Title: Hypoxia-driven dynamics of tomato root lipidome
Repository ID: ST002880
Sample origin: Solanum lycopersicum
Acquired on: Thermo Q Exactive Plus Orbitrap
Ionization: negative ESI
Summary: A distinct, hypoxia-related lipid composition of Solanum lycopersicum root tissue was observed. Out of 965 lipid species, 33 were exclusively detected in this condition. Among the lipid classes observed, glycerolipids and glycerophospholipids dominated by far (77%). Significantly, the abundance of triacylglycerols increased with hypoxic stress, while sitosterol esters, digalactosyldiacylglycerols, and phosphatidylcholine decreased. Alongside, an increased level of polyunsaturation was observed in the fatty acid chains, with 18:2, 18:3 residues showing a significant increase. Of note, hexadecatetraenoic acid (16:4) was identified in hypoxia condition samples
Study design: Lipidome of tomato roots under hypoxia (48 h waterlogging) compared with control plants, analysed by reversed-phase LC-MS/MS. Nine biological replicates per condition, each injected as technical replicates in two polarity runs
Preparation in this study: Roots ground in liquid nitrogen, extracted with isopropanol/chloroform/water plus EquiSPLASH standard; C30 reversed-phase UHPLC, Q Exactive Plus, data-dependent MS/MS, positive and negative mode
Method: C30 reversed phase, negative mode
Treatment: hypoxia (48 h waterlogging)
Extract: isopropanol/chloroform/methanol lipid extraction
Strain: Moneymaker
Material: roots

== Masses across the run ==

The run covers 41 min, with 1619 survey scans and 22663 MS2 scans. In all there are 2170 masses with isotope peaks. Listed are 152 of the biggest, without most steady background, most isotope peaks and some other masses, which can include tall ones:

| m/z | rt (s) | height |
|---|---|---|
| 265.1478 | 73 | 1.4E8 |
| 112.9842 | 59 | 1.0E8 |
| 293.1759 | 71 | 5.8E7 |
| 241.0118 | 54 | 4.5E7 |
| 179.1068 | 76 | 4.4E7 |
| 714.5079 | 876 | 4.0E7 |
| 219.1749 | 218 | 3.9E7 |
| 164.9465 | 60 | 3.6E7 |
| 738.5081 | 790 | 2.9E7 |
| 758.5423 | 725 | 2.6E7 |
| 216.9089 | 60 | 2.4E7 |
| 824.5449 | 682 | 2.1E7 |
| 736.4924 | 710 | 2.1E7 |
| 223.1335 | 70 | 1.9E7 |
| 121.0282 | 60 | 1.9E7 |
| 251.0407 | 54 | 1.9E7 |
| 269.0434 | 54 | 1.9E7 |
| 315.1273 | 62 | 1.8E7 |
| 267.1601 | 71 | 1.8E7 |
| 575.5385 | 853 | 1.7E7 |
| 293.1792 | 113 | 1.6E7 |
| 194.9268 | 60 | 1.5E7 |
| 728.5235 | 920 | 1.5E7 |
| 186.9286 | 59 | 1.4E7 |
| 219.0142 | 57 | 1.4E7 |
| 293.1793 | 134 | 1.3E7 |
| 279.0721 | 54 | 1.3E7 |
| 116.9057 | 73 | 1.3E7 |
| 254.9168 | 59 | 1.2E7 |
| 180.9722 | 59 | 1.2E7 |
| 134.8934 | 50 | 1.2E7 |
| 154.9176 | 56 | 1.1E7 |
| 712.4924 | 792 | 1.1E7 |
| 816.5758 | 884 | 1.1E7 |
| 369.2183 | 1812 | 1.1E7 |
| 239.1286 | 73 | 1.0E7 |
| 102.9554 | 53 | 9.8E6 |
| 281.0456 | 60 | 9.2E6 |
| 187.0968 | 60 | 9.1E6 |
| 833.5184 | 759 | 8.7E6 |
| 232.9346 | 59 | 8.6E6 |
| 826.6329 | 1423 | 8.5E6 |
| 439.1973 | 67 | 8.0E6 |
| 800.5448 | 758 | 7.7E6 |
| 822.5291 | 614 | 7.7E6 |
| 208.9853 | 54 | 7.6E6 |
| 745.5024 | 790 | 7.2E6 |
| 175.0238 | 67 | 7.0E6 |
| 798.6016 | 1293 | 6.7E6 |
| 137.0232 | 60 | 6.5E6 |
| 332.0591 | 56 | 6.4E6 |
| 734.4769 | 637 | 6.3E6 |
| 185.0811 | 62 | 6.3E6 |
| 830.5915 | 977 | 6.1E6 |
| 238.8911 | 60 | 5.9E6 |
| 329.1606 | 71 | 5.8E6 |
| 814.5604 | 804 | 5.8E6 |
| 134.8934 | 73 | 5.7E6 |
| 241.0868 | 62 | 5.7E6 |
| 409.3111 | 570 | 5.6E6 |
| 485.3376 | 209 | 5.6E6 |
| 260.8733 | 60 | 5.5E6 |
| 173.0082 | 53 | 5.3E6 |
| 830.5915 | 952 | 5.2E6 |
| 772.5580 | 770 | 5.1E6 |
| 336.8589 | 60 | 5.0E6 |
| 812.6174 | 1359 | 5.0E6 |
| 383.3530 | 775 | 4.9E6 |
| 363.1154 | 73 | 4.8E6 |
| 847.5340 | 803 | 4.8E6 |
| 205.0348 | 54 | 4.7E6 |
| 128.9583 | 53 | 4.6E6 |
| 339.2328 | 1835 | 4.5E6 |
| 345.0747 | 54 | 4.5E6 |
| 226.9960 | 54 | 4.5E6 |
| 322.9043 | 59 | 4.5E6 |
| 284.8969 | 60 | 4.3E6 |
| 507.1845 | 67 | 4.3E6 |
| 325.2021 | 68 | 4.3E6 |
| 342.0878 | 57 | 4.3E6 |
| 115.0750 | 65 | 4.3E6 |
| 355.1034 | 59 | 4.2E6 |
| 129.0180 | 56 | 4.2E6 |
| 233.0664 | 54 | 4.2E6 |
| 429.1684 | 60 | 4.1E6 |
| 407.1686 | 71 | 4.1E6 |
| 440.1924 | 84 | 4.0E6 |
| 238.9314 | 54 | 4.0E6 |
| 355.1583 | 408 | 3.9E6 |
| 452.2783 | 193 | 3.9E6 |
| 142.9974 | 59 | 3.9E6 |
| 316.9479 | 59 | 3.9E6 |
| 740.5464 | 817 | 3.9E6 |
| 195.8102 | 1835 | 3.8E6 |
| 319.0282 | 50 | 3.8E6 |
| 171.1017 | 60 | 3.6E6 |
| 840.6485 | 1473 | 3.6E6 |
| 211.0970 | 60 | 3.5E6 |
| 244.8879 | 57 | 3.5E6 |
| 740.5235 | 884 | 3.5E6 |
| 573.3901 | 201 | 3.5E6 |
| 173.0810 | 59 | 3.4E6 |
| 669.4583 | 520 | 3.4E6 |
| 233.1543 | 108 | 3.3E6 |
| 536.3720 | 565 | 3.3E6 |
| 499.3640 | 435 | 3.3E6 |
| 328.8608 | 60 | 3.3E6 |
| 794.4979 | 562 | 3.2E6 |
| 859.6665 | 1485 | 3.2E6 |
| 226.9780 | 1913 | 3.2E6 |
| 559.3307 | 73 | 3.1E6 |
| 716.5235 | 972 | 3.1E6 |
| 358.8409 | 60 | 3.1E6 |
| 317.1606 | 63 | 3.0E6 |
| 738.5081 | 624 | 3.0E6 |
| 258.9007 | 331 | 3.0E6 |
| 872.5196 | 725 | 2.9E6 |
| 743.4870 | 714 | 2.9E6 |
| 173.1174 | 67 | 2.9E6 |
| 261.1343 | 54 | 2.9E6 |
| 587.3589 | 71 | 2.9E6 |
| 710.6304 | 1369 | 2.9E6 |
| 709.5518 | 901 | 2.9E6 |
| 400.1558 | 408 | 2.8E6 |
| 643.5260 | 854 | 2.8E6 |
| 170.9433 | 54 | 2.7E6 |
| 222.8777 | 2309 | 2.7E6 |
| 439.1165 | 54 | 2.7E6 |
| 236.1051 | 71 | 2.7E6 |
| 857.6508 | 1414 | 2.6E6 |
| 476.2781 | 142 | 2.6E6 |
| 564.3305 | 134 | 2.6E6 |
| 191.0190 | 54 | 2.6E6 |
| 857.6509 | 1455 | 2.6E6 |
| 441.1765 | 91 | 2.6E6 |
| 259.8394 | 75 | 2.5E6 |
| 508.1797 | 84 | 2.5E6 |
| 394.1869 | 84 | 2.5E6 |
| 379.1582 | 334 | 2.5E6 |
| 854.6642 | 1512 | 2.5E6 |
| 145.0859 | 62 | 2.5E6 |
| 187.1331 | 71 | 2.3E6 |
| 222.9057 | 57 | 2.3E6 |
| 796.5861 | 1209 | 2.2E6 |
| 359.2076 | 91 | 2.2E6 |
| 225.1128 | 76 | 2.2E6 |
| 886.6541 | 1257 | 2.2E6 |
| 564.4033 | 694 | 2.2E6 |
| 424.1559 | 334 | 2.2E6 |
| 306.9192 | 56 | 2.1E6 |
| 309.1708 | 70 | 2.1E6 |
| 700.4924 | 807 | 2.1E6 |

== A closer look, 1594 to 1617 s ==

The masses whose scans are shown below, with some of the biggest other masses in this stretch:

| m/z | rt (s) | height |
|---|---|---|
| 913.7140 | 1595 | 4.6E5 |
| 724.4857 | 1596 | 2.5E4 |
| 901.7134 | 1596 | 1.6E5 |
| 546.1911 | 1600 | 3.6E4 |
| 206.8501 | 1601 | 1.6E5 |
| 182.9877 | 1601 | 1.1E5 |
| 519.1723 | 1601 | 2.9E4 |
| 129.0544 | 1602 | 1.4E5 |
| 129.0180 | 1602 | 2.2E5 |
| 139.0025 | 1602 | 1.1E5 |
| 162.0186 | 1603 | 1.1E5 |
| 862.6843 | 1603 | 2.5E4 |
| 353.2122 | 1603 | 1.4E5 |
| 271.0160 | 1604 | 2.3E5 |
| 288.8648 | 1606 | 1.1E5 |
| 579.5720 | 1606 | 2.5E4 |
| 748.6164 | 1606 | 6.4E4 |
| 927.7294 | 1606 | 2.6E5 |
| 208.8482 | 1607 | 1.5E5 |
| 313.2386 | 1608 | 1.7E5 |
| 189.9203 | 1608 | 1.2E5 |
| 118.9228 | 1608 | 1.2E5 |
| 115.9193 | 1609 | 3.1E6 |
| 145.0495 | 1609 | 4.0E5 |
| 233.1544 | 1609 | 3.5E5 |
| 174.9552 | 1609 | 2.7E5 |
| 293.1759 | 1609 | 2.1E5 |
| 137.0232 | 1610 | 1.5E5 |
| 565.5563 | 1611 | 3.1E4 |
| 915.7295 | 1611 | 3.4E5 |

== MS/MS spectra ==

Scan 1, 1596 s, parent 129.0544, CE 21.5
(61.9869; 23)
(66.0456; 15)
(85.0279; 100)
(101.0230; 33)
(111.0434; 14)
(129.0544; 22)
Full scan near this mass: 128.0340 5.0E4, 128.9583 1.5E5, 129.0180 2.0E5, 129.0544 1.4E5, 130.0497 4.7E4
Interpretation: Neutral losses: C2H4 to 101.0230. Formula: undetermined. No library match. The spectrum may be mixed.

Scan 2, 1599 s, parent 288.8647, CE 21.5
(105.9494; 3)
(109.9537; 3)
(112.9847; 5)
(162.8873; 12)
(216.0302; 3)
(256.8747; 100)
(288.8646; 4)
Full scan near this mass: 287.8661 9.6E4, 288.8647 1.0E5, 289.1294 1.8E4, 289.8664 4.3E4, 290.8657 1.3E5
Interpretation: Reads as inorganic or metal-containing ion. A better scan would help confirm this. Confidence 0.78.

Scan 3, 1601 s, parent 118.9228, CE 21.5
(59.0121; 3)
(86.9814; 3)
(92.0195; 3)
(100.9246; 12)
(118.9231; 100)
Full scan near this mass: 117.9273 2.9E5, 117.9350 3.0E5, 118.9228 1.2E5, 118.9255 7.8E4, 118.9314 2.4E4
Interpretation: Reads as inorganic or metal-containing ion. Confidence 0.65. The spectrum may be mixed.

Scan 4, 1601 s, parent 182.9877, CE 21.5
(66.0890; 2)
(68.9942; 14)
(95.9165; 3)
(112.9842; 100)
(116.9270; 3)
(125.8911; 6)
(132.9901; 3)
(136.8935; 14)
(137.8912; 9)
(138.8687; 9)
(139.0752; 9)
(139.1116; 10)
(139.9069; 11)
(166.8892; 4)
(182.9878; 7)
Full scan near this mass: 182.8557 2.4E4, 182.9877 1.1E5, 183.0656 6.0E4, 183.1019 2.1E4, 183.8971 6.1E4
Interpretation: Reads as inorganic or metal-containing ion. Confidence 0.80. The spectrum may be mixed.

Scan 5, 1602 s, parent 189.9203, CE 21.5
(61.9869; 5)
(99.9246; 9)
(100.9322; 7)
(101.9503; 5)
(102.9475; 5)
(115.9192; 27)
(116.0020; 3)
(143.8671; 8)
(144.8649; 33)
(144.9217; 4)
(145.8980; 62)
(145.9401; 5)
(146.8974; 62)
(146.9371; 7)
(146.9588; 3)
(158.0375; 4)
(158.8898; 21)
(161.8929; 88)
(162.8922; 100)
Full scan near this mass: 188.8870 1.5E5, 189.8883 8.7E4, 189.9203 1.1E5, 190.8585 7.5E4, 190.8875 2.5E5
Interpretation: Reads as inorganic or metal-containing ion. Confidence 0.80. The spectrum may be mixed.

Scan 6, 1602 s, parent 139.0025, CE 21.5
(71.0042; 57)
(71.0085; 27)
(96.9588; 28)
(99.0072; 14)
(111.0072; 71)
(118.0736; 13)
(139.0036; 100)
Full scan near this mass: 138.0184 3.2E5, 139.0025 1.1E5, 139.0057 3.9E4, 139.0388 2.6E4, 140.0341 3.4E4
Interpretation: Reads as inorganic or metal-containing ion. A better scan would help confirm this. Confidence 0.78.

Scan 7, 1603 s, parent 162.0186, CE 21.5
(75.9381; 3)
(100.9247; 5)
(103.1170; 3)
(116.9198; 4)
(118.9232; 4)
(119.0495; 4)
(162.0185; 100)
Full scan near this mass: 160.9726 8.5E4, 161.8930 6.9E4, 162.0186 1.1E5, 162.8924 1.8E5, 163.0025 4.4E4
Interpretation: Reads as inorganic or metal-containing ion. Confidence 0.65. The spectrum may be mixed.

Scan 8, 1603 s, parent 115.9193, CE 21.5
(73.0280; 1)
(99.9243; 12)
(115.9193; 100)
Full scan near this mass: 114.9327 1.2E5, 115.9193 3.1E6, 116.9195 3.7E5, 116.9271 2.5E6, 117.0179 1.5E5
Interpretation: Reads as inorganic or metal-containing ion. A better scan would help confirm this. Confidence 0.78.

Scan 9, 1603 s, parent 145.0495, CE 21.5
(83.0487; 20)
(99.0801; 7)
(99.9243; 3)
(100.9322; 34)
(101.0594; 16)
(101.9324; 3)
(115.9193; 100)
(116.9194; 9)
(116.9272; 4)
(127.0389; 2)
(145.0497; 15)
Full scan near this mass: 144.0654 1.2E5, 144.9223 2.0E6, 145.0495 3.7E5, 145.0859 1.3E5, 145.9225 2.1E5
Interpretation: Reads as inorganic or metal-containing ion. Confidence 0.80. The spectrum may be mixed.

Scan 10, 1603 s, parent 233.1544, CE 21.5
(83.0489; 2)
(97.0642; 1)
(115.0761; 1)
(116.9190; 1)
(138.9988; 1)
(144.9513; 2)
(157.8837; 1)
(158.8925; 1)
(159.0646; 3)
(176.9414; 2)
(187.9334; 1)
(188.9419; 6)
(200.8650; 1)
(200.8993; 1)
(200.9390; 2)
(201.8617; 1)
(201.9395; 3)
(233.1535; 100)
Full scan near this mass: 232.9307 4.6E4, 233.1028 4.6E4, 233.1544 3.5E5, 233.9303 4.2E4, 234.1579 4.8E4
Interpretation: Reads as inorganic or metal-containing ion. A better scan would help confirm this. Confidence 0.78.

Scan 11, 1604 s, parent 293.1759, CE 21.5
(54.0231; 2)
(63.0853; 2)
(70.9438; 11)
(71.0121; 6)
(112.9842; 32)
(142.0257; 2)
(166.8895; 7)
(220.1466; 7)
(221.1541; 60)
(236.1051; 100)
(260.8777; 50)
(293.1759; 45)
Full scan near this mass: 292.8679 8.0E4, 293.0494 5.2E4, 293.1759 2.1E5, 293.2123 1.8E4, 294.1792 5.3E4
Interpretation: Ion C17H25O4-, likely [M-H]- of C17H26O4; structure open. A better scan would help confirm this. Confidence 0.92.
Peak formulas, by exact mass: 221.1541 C14H21O2- (loss of C3H4O2); 236.1051 C13H16O4-•; 293.1759 precursor

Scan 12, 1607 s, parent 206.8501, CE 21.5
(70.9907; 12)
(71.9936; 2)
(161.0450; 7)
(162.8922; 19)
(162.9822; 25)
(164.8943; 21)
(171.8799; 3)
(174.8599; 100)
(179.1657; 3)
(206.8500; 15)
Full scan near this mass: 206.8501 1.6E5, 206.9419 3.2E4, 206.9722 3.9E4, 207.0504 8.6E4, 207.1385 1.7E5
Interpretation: Reads as inorganic or metal-containing ion. Confidence 0.80. The spectrum may be mixed.

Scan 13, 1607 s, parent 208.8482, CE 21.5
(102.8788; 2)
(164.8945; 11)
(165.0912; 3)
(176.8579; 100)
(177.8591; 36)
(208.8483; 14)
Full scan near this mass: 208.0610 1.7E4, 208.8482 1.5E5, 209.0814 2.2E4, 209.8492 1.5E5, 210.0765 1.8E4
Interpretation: Reads as inorganic or metal-containing ion. Confidence 0.80.

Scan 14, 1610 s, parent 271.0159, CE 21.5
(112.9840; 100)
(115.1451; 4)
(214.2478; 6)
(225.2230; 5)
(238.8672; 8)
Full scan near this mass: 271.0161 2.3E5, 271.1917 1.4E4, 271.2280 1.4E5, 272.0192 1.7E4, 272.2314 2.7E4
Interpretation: Reads as inorganic or metal-containing ion. Confidence 0.65.

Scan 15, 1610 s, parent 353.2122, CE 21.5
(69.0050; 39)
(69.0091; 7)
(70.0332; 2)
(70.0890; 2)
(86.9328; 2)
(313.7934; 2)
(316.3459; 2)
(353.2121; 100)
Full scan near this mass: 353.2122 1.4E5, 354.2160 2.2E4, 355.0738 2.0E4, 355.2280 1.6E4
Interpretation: Ion formula probably C23H29O3-. A better scan would help confirm this.

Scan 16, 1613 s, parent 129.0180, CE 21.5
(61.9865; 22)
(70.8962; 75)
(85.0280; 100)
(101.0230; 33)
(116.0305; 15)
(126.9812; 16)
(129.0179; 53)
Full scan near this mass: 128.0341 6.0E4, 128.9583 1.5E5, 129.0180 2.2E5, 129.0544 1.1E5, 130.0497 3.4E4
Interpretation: Reads as inorganic or metal-containing ion. A better scan would help confirm this. Confidence 0.78. The spectrum may be mixed.

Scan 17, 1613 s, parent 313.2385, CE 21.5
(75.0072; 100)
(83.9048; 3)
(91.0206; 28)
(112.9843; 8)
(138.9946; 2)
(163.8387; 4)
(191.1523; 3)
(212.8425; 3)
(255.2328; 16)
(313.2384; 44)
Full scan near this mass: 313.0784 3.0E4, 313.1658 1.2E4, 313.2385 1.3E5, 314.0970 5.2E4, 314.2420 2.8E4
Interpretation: Ion C18H33O4-, likely [M-H]- of C18H34O4; structure open. Some main peaks are unassigned, so the spectrum may be mixed.

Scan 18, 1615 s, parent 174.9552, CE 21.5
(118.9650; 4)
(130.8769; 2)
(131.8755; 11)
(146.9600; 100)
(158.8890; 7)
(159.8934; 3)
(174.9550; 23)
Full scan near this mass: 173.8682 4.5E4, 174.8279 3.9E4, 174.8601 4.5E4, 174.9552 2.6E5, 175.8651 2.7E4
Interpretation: Reads as inorganic or metal-containing ion. Confidence 0.80.

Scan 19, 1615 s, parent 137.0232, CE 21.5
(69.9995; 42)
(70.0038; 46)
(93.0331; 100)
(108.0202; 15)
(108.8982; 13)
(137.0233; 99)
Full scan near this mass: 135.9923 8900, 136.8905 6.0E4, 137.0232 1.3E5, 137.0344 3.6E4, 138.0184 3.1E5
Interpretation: Reads as inorganic or metal-containing ion. A better scan would help confirm this. Confidence 0.78.

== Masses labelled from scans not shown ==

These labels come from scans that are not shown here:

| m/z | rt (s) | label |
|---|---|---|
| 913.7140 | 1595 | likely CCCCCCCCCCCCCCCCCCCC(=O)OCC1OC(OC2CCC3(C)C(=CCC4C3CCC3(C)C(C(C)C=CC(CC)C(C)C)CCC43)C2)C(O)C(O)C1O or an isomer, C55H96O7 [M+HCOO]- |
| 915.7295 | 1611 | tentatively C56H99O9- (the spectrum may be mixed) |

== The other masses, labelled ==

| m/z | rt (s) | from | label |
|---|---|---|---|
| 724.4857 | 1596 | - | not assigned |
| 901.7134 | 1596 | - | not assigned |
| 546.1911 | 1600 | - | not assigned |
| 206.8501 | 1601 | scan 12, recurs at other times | probably an inorganic or metal-containing ion (perhaps background, or a peak's tail) |
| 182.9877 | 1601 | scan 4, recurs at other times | probably an inorganic or metal-containing ion (perhaps background, or a peak's tail) |
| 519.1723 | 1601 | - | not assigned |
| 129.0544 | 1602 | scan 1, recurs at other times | not assigned (perhaps background, or a peak's tail) |
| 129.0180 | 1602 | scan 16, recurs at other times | probably an inorganic or metal-containing ion (perhaps background, or a peak's tail) |
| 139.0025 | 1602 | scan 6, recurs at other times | probably an inorganic or metal-containing ion (perhaps background, or a peak's tail) |
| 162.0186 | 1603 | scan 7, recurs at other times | probably an inorganic or metal-containing ion (perhaps background, or a peak's tail) |
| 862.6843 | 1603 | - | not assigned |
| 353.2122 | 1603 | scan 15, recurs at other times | tentatively C23H29O3- (perhaps background, or a peak's tail) |
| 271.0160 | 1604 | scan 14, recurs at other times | probably an inorganic or metal-containing ion (perhaps background, or a peak's tail) |
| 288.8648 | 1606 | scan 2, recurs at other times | probably an inorganic or metal-containing ion (perhaps background, or a peak's tail) |
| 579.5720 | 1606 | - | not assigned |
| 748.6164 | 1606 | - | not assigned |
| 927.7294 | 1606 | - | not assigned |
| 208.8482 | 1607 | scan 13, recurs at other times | probably an inorganic or metal-containing ion (perhaps background, or a peak's tail) |
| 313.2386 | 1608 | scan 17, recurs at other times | probably C18H34O4 [M-H]- (the spectrum may be mixed) (perhaps background, or a peak's tail) |
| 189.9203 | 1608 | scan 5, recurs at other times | probably an inorganic or metal-containing ion (perhaps background, or a peak's tail) |
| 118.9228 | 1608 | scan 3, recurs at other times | probably an inorganic or metal-containing ion (perhaps background, or a peak's tail) |
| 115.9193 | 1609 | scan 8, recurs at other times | probably an inorganic or metal-containing ion (perhaps background, or a peak's tail) |
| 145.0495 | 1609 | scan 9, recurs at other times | probably an inorganic or metal-containing ion (perhaps background, or a peak's tail) |
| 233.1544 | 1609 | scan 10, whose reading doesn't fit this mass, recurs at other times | not assigned (perhaps background, or a peak's tail) |
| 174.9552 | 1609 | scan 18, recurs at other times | probably an inorganic or metal-containing ion (perhaps background, or a peak's tail) |
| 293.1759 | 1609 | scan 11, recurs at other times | probably C17H26O4 [M-H]- (perhaps background, or a peak's tail) |
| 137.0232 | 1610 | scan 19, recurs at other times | probably an inorganic or metal-containing ion (perhaps background, or a peak's tail) |
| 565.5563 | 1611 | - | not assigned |